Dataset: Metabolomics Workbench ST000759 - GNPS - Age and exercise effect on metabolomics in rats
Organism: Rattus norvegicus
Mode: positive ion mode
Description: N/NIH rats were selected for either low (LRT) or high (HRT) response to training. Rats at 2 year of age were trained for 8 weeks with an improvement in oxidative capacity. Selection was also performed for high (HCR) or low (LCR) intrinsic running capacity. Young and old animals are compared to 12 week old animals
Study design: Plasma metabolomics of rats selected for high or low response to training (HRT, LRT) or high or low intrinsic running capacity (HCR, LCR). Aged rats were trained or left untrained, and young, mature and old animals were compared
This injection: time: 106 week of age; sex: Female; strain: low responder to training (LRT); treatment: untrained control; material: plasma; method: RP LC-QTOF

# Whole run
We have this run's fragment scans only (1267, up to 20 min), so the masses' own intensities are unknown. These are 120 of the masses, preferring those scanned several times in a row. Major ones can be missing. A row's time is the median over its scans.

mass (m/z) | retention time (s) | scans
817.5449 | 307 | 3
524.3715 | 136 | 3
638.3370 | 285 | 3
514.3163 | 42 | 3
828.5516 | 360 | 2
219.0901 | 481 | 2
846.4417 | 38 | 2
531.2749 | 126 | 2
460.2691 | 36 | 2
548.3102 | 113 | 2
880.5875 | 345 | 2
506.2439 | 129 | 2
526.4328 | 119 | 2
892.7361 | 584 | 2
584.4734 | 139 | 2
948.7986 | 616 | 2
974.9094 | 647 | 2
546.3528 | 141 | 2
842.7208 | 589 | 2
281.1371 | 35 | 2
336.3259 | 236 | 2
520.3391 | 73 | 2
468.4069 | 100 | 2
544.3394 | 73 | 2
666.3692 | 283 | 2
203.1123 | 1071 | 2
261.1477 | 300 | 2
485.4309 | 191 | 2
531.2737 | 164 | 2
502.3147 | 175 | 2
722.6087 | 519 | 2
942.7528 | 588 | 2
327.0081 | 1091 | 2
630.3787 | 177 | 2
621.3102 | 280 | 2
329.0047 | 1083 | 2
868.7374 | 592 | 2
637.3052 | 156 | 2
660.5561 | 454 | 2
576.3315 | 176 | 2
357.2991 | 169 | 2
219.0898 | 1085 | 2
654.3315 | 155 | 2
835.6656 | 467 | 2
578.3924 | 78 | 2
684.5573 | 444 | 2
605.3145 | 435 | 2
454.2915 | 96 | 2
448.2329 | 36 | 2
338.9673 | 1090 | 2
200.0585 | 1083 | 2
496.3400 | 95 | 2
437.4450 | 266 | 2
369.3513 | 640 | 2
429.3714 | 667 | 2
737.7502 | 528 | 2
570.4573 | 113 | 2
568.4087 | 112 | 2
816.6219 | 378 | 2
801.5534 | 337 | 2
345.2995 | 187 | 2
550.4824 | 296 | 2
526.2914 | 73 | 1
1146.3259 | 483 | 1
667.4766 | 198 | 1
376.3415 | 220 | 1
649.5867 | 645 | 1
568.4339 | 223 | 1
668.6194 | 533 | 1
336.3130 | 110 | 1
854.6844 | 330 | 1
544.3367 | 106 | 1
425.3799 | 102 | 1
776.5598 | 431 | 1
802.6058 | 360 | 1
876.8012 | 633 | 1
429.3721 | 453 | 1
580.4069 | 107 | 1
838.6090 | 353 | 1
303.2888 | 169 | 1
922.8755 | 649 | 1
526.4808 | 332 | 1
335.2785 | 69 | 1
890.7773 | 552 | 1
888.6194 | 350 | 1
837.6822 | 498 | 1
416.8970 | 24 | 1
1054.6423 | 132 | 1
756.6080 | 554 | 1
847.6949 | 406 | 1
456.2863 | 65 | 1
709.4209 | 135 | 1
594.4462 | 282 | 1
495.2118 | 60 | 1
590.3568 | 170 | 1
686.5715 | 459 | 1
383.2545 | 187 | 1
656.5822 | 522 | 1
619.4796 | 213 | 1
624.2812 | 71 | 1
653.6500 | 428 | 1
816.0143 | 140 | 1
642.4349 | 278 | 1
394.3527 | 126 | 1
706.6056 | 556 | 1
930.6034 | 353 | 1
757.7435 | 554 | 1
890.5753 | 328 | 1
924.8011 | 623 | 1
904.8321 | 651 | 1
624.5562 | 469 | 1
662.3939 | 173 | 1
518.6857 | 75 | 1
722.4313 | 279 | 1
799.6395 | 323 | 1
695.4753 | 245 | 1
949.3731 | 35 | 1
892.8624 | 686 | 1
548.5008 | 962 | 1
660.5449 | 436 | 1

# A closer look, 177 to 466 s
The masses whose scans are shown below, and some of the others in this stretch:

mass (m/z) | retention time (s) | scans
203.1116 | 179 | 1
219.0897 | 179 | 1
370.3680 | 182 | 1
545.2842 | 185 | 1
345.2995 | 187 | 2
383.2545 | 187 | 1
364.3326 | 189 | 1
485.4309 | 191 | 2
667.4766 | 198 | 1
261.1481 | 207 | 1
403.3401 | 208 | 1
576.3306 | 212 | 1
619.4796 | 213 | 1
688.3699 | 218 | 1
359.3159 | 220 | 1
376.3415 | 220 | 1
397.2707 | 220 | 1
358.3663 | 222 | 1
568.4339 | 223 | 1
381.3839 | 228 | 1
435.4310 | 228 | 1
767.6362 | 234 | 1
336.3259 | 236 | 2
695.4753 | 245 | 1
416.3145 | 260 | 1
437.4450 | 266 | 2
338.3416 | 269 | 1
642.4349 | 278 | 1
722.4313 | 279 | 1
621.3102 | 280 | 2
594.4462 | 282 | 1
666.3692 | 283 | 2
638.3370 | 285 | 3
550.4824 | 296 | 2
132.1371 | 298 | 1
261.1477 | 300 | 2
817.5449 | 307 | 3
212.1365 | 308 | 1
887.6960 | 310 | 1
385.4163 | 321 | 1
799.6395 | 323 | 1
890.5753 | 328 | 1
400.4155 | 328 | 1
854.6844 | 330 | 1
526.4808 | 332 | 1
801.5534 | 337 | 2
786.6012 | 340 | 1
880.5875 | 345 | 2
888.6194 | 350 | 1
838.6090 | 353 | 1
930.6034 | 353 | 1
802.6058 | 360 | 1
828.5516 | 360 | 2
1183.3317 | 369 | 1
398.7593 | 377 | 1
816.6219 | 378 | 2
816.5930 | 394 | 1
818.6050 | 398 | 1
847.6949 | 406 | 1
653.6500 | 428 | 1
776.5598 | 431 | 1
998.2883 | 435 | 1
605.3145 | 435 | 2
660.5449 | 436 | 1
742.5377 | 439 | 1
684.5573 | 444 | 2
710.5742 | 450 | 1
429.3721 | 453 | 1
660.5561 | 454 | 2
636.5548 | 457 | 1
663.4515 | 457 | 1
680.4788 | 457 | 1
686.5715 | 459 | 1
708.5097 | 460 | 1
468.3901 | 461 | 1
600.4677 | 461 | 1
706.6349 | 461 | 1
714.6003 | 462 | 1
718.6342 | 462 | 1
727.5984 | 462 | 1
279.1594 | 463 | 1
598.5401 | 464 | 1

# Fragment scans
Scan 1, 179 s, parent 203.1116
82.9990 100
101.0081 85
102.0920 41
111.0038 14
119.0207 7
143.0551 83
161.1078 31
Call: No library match. Formula: undetermined.

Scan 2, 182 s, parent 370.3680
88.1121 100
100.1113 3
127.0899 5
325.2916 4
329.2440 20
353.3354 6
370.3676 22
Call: Tentative composition C23H48NO2+. The call may need more than this one scan. Estimated probability 0.54.
Peak assignments: 88.1121: C5H14N+ | 370.3676: C23H48NO2+ (precursor)
Possible structures (probability): Choline stearate, CCCCCCCCCCCCCCCCCC(=O)OCC[N+](C)(C)C as [M]+: 0.18 | NAE 21:0, CCCCCCCCCCCCCCCCCCCCC(=O)NCCO as [M+H]+: 0.12 | N-(3-hydroxypropyl)icosanamide, CCCCCCCCCCCCCCCCCCCC(=O)NCCCO as [M+H]+: 0.04 | something else: 0.66

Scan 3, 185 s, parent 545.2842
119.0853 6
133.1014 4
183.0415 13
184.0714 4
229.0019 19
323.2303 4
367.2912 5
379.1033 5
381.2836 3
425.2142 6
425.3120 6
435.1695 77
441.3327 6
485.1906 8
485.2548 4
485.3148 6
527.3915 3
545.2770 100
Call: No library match. Formula: undetermined. Low-mass fragments fit 133.1014 C10H13+, 119.0853 C9H11+.

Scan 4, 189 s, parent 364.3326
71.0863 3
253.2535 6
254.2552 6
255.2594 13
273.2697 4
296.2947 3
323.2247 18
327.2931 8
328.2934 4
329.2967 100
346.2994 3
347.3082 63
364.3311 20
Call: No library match. Formula: undetermined. Neutral losses: NH3 to 347.3082, H2O + NH3 to 329.2967.

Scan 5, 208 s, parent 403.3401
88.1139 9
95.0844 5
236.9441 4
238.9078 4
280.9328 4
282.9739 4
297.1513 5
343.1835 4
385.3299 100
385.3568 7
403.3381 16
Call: Likely formula C23H46O5 ([M+H]+, ion C23H47O5+). A better scan would help confirm this. Estimated probability 0.88.
Peak assignments: 385.3299: C23H45O4+ | 403.3381: C23H47O5+ (precursor)
Possible structures for C23H46O5 [M+H]+ (probability): [3-hydroxy-2,2-bis(hydroxymethyl)propyl] octadecanoate, CCCCCCCCCCCCCCCCCC(=O)OCC(CO)(CO)CO: 0.17 | [2-hydroxy-3-(2-hydroxyethoxy)propyl] octadecanoate, CCCCCCCCCCCCCCCCCC(=O)OCC(O)COCCO: 0.04 | CC(C)CCCCCCCCCCCCCCC(=O)OCC(CO)(CO)CO: 0.04 | something else: 0.75

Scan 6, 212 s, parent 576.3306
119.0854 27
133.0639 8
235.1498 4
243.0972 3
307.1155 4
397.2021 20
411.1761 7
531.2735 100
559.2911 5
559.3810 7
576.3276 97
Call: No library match. Formula: undetermined. Neutral losses: C2H7N to 531.2735. Low-mass fragments fit 119.0854 C9H11+.

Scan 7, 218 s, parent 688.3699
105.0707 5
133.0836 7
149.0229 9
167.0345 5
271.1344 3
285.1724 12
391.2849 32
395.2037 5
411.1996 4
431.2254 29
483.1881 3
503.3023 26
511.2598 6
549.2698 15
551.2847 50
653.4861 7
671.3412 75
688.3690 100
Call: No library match. Formula candidates: C32H59NNaO11S+, score 0.12. Low-mass fragments fit 105.0707 C8H9+.

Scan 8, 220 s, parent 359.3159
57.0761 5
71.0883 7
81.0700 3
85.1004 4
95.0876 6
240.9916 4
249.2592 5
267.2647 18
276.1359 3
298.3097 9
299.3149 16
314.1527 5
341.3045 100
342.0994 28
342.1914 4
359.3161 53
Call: A weak lead: MG 18:0, C21H42O4, [M+H]+. A better scan would help confirm this. Estimated probability 0.57.
Peak assignments: 85.1004: C6H13+ | 249.2592: C18H33+ | 341.3045: C21H41O3+ | 359.3161: C21H43O4+ (precursor)

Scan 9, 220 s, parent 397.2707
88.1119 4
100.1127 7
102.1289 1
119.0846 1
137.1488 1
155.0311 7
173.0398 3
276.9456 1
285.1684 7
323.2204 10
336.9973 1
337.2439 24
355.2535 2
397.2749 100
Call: Comes out with scan 8, and the two masses fit one molecule, C21H42O4, as [M+H]+ there and [M+K]+ here. Without that clue: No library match. Formula: undetermined. Low-mass fragments fit 100.1127 C6H14N+, 88.1119 C5H14N+.

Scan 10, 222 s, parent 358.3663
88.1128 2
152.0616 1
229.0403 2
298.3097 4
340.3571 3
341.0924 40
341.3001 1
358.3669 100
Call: Tentative composition C22H48NO2+.

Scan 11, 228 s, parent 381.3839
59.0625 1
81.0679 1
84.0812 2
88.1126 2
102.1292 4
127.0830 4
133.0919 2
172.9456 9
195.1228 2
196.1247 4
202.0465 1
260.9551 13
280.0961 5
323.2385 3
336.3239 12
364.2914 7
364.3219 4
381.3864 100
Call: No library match. Formula: undetermined. Low-mass fragments fit 88.1126 C5H14N+, 84.0812 C5H10N+.

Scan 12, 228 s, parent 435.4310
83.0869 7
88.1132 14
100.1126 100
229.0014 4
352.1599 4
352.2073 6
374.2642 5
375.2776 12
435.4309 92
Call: Tentative composition C28H55N2O+. A better scan would help confirm this. Estimated probability 0.69.
Peak assignments: 88.1132: C5H14N+ | 100.1126: C6H14N+ | 435.4309: C28H55N2O+ (precursor)

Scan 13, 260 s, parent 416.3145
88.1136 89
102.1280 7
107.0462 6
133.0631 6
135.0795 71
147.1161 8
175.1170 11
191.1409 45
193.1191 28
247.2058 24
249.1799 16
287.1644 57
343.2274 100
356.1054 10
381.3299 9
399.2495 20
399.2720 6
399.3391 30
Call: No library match. Formula: undetermined. Low-mass fragments fit 147.1161 C11H15+, 102.1280 C6H16N+.

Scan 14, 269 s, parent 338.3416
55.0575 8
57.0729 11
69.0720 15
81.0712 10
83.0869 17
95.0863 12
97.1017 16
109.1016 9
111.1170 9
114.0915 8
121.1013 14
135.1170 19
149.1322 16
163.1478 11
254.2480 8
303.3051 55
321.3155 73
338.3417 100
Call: A weak lead: FA 22:1 amide, C22H43NO, [M+H]+. Estimated probability 0.51.
Peak assignments: 95.0863: C7H11+ | 97.1017: C7H13+ | 109.1016: C8H13+ | 111.1170: C8H15+ | 114.0915: C6H12NO+ | 121.1013: C9H13+ | 135.1170: C10H15+ | 149.1322: C11H17+ | 163.1478: C12H19+ | 254.2480: C16H32NO+ | 303.3051: C22H39+ | 321.3155: C22H41O+ | 338.3417: C22H44NO+ (precursor)

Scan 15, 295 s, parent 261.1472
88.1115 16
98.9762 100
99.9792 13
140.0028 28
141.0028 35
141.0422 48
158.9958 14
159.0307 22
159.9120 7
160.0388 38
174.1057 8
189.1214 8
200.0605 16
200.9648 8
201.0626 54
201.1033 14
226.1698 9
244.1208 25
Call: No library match. Formula: undetermined. Neutral losses: NH3 to 244.1208. Low-mass fragments fit 88.1115 C5H14N+.

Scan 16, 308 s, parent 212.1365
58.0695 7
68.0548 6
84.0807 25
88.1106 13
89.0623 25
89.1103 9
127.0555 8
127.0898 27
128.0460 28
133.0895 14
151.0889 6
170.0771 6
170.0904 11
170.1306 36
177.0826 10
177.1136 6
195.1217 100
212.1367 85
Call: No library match. Formula: undetermined. Neutral losses: C3H6 to 170.0904. Low-mass fragments fit 84.0807 C5H10N+. Often a marker: 84.0807 (lysine or pipecolate immonium); isomers are possible.

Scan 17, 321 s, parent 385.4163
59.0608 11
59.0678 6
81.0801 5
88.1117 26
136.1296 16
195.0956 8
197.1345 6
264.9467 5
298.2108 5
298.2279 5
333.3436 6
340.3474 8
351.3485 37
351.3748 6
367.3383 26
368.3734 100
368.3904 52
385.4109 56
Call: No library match. Formula: undetermined. Neutral losses: NH3 to 368.3904. Low-mass fragments fit 88.1117 C5H14N+, 59.0608 C2H7N2+.

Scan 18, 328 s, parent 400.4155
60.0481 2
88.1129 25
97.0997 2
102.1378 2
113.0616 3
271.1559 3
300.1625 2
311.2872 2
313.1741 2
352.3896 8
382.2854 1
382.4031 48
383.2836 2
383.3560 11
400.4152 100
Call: Likely formula C25H53NO2 ([M+H]+, ion C25H54NO2+). Estimated probability 0.75.
Peak assignments: 88.1129: C5H14N+ | 382.4031: C25H52NO+ | 400.4152: C25H54NO2+ (precursor)

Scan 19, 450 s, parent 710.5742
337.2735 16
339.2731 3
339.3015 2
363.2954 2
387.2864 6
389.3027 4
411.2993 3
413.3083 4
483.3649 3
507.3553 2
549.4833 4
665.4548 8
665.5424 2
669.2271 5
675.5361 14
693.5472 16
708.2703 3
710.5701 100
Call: Level 3: DG 42:8 | C45H72O5 | [M+NH4]+.
Peak assignments: 337.2735: C21H37O3+ | 411.2993: C23H41NO5+• | 675.5361: C45H71O4+ | 693.5472: C45H73O5+ | 710.5701: C45H76NO5+ (precursor)

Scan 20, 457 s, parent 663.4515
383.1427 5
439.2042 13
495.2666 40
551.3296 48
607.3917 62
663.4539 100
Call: Level 2: Tris(2,4-di-tert-butylphenyl)phosphate | C42H63O4P | [M+H]+ | CC(C)(C)c1ccc(OP(=O)(Oc2ccc(C(C)(C)C)cc2C(C)(C)C)Oc2ccc(C(C)(C)C)cc2C(C)(C)C)c(C(C)(C)C)c1.
Peak assignments: 383.1427: C22H24O4P+ | 439.2042: C26H32O4P+ | 495.2666: C30H40O4P+ | 551.3296: C34H48O4P+ | 607.3917: C38H56O4P+ | 663.4539: C42H64O4P+ (precursor)

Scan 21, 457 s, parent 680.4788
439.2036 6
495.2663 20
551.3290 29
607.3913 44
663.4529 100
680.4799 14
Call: Comes out with scan 20, and the two masses fit one molecule, C42H63O4P, as [M+H]+ there and [M+NH4]+ here. [M+NH4]+ of C42H63O4P, probably Tris(2,4-di-tert-butylphenyl)phosphate, CC(C)(C)c1ccc(OP(=O)(Oc2ccc(C(C)(C)C)cc2C(C)(C)C)Oc2ccc(C(C)(C)C)cc2C(C)(C)C)c(C(C)(C)C)c1. Estimated probability 0.73.
Peak assignments: 439.2036: C26H32O4P+ | 495.2663: C30H40O4P+ | 551.3290: C34H48O4P+ | 607.3913: C38H56O4P+ | 663.4529: C42H64O4P+ | 680.4799: C42H67NO4P+ (precursor)
Possible structures for C42H63O4P [M+NH4]+ (probability): Tris(2,4-di-tert-butylphenyl)phosphate, CC(C)(C)c1ccc(OP(=O)(Oc2ccc(C(C)(C)C)cc2C(C)(C)C)Oc2ccc(C(C)(C)C)cc2C(C)(C)C)c(C(C)(C)C)c1: 0.73 | tris(3,5-ditert-butylphenyl) phosphate, CC(C)(C)c1cc(OP(=O)(Oc2cc(C(C)(C)C)cc(C(C)(C)C)c2)Oc2cc(C(C)(C)C)cc(C(C)(C)C)c2)cc(C(C)(C)C)c1: 0.04 | something else: 0.23

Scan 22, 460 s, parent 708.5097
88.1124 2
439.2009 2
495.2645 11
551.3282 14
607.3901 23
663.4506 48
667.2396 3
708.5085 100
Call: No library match. Formula candidates: C37H76NO7P2+, score 0.58. Top candidate: [M+H]+ of C37H75NO7P2. Assuming C37H76NO7P2+: assigned ions: 663.4506 C35H69O7P2+, 607.3901 C31H61O7P2+, 551.3282 C27H53O7P2+, 495.2645 C23H45O7P2+, 439.2009 C19H37O7P2+, 88.1124 C5H14N+. Neutral losses: C2H7N to 663.4506.

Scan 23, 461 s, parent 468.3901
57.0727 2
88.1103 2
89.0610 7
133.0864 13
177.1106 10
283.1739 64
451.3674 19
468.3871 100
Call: Likely formula C24H50O7 ([M+NH4]+, ion C24H54NO7+). Estimated probability 0.90. Class: Organooxygen compounds. A better scan would help confirm this.
Peak assignments: 283.1739: C12H27O7+ | 468.3871: C24H54NO7+ (precursor)
Possible structures for C24H50O7 [M+NH4]+ (probability): Hexaethylene glycol monododecyl ether, CCCCCCCCCCCCOCCOCCOCCOCCOCCOCCO: 0.28 | CCCCCCCCCCC(C)OCCOCCOCCOCCOCCOCCO (in silico): 0.06 | something else: 0.66

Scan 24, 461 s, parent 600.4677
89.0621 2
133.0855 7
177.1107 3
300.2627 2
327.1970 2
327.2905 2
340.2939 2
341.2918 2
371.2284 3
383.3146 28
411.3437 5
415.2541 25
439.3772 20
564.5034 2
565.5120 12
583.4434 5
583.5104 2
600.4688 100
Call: The ion is C30H66NO10+. Estimated probability 0.94. Class: Organooxygen compounds.
Peak assignments: 133.0855: C6H13O3+ | 327.2905: C20H39O3+ | 371.2284: C16H35O9+ | 415.2541: C18H39O10+ | 439.3772: C27H51O4+ | 583.4434: C30H63O10+ | 600.4688: C30H66NO10+ (precursor)

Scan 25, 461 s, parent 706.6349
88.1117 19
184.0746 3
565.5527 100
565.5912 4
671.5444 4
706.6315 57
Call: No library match. Formula candidates: C44H84NO5+, score 0.74. Low-mass fragments fit 88.1117 C5H14N+.

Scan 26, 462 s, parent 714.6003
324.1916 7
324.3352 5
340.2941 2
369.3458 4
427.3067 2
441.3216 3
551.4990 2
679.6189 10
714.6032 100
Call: Tentative composition C43H81NNaO5+. Another ion of the same compound would help confirm this.

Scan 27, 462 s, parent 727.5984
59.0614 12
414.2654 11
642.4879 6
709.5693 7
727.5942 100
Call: Tentative composition C45H79N2O5+. Another ion of the same compound would help confirm this. Estimated probability 0.89.
Peak assignments: 59.0614: C2H7N2+ | 414.2654: C25H36NO4+ | 727.5942: C45H79N2O5+ (precursor)

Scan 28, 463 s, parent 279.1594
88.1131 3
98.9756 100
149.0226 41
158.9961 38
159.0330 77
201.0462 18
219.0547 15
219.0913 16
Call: Likely calcium adduct ion: CaC10H27N2O4+. Estimated probability 0.73.

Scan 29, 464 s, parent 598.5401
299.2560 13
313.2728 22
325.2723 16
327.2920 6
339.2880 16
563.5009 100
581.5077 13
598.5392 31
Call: Lipid: DG 33:1 (C36H68O5, [M+NH4]+).
Peak assignments: 313.2728: C19H37O3+ | 325.2723: C20H37O3+ | 339.2880: C21H39O3+ | 563.5009: C36H67O4+ | 598.5392: C36H72NO5+ (precursor)

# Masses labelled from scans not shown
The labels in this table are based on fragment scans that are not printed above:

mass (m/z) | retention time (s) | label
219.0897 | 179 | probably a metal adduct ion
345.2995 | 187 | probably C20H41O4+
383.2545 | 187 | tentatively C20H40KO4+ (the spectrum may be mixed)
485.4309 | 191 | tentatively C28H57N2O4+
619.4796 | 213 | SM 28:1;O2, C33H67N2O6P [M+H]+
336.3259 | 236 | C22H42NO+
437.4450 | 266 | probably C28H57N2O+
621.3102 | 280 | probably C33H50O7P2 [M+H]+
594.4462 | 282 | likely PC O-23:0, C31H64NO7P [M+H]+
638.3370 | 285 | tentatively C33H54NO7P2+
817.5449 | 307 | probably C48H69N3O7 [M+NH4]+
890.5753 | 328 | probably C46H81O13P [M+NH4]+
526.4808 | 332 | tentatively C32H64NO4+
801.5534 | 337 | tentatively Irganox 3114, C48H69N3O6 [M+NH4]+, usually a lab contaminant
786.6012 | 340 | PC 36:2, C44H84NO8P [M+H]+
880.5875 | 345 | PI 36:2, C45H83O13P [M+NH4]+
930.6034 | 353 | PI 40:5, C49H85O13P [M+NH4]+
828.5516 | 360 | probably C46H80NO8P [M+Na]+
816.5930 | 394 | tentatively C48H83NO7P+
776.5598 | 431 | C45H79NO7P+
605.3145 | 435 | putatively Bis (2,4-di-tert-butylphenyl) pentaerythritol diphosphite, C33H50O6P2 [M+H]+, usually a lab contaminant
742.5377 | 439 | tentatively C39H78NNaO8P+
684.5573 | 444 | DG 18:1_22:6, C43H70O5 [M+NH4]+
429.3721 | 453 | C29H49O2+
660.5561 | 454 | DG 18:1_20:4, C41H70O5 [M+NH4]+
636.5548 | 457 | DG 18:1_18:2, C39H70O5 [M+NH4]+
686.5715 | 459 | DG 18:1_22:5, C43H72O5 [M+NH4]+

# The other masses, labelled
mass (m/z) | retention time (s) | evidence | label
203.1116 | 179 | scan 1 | unknown
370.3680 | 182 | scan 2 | tentatively C23H48NO2+
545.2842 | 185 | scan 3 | unknown
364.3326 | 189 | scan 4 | unknown
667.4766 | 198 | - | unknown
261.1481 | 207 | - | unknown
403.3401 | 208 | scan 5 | probably C23H46O5 [M+H]+
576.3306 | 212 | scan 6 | unknown
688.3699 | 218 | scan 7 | unknown
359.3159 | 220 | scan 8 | tentatively MG 18:0, C21H42O4 [M+H]+
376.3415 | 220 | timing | probably [M+NH4]+ of the molecule that gives 359.3159 (tentatively MG 18:0)
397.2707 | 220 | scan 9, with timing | probably [M+K]+ of the molecule that gives 359.3159 (tentatively MG 18:0)
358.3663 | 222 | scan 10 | tentatively C22H48NO2+
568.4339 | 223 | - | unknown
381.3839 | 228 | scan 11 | unknown
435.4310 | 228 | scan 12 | tentatively C28H55N2O+
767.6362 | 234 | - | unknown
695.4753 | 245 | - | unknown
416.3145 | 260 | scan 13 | unknown
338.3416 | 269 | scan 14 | tentatively FA 22:1 amide, C22H43NO [M+H]+, usually a lab contaminant
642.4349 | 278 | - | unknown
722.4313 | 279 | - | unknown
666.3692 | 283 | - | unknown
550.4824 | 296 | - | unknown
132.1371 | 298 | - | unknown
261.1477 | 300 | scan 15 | unknown
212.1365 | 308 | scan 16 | unknown
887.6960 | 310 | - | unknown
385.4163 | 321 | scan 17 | unknown
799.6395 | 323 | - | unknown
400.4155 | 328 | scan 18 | probably C25H53NO2 [M+H]+
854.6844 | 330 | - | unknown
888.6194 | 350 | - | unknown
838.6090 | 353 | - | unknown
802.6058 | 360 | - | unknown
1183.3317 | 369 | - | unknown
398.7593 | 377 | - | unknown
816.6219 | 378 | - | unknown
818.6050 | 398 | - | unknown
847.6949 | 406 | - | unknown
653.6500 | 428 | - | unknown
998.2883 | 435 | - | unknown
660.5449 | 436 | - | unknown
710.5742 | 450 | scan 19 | DG 42:8, C45H72O5 [M+NH4]+
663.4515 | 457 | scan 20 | putatively Tris(2,4-di-tert-butylphenyl)phosphate, C42H63O4P [M+H]+, usually a lab contaminant
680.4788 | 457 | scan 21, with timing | probably [M+NH4]+ of the molecule that gives 663.4515 (putatively Tris(2,4-di-tert-butylphenyl)phosphate), usually a lab contaminant
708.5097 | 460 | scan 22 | unknown
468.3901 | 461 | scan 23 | probably C24H50O7 [M+NH4]+
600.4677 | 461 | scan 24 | C30H66NO10+
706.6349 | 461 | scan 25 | unknown
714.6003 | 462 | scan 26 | tentatively C43H81NNaO5+
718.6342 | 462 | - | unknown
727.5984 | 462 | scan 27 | tentatively C45H79N2O5+
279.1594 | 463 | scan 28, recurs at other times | probably a calcium adduct ion (perhaps background, or a peak's tail)
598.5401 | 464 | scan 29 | DG 33:1, C36H68O5 [M+NH4]+

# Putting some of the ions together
- At 220 s, 3 masses probably come from one molecule, tentatively MG 18:0 (C21H42O4): 359.3159 [M+H]+, 376.3415 [M+NH4]+ and 397.2707 [M+K]+.
- At 457 s, 2 masses probably come from one molecule, putatively Tris(2,4-di-tert-butylphenyl)phosphate (C42H63O4P), usually a lab contaminant: 663.4515 [M+H]+ and 680.4788 [M+NH4]+.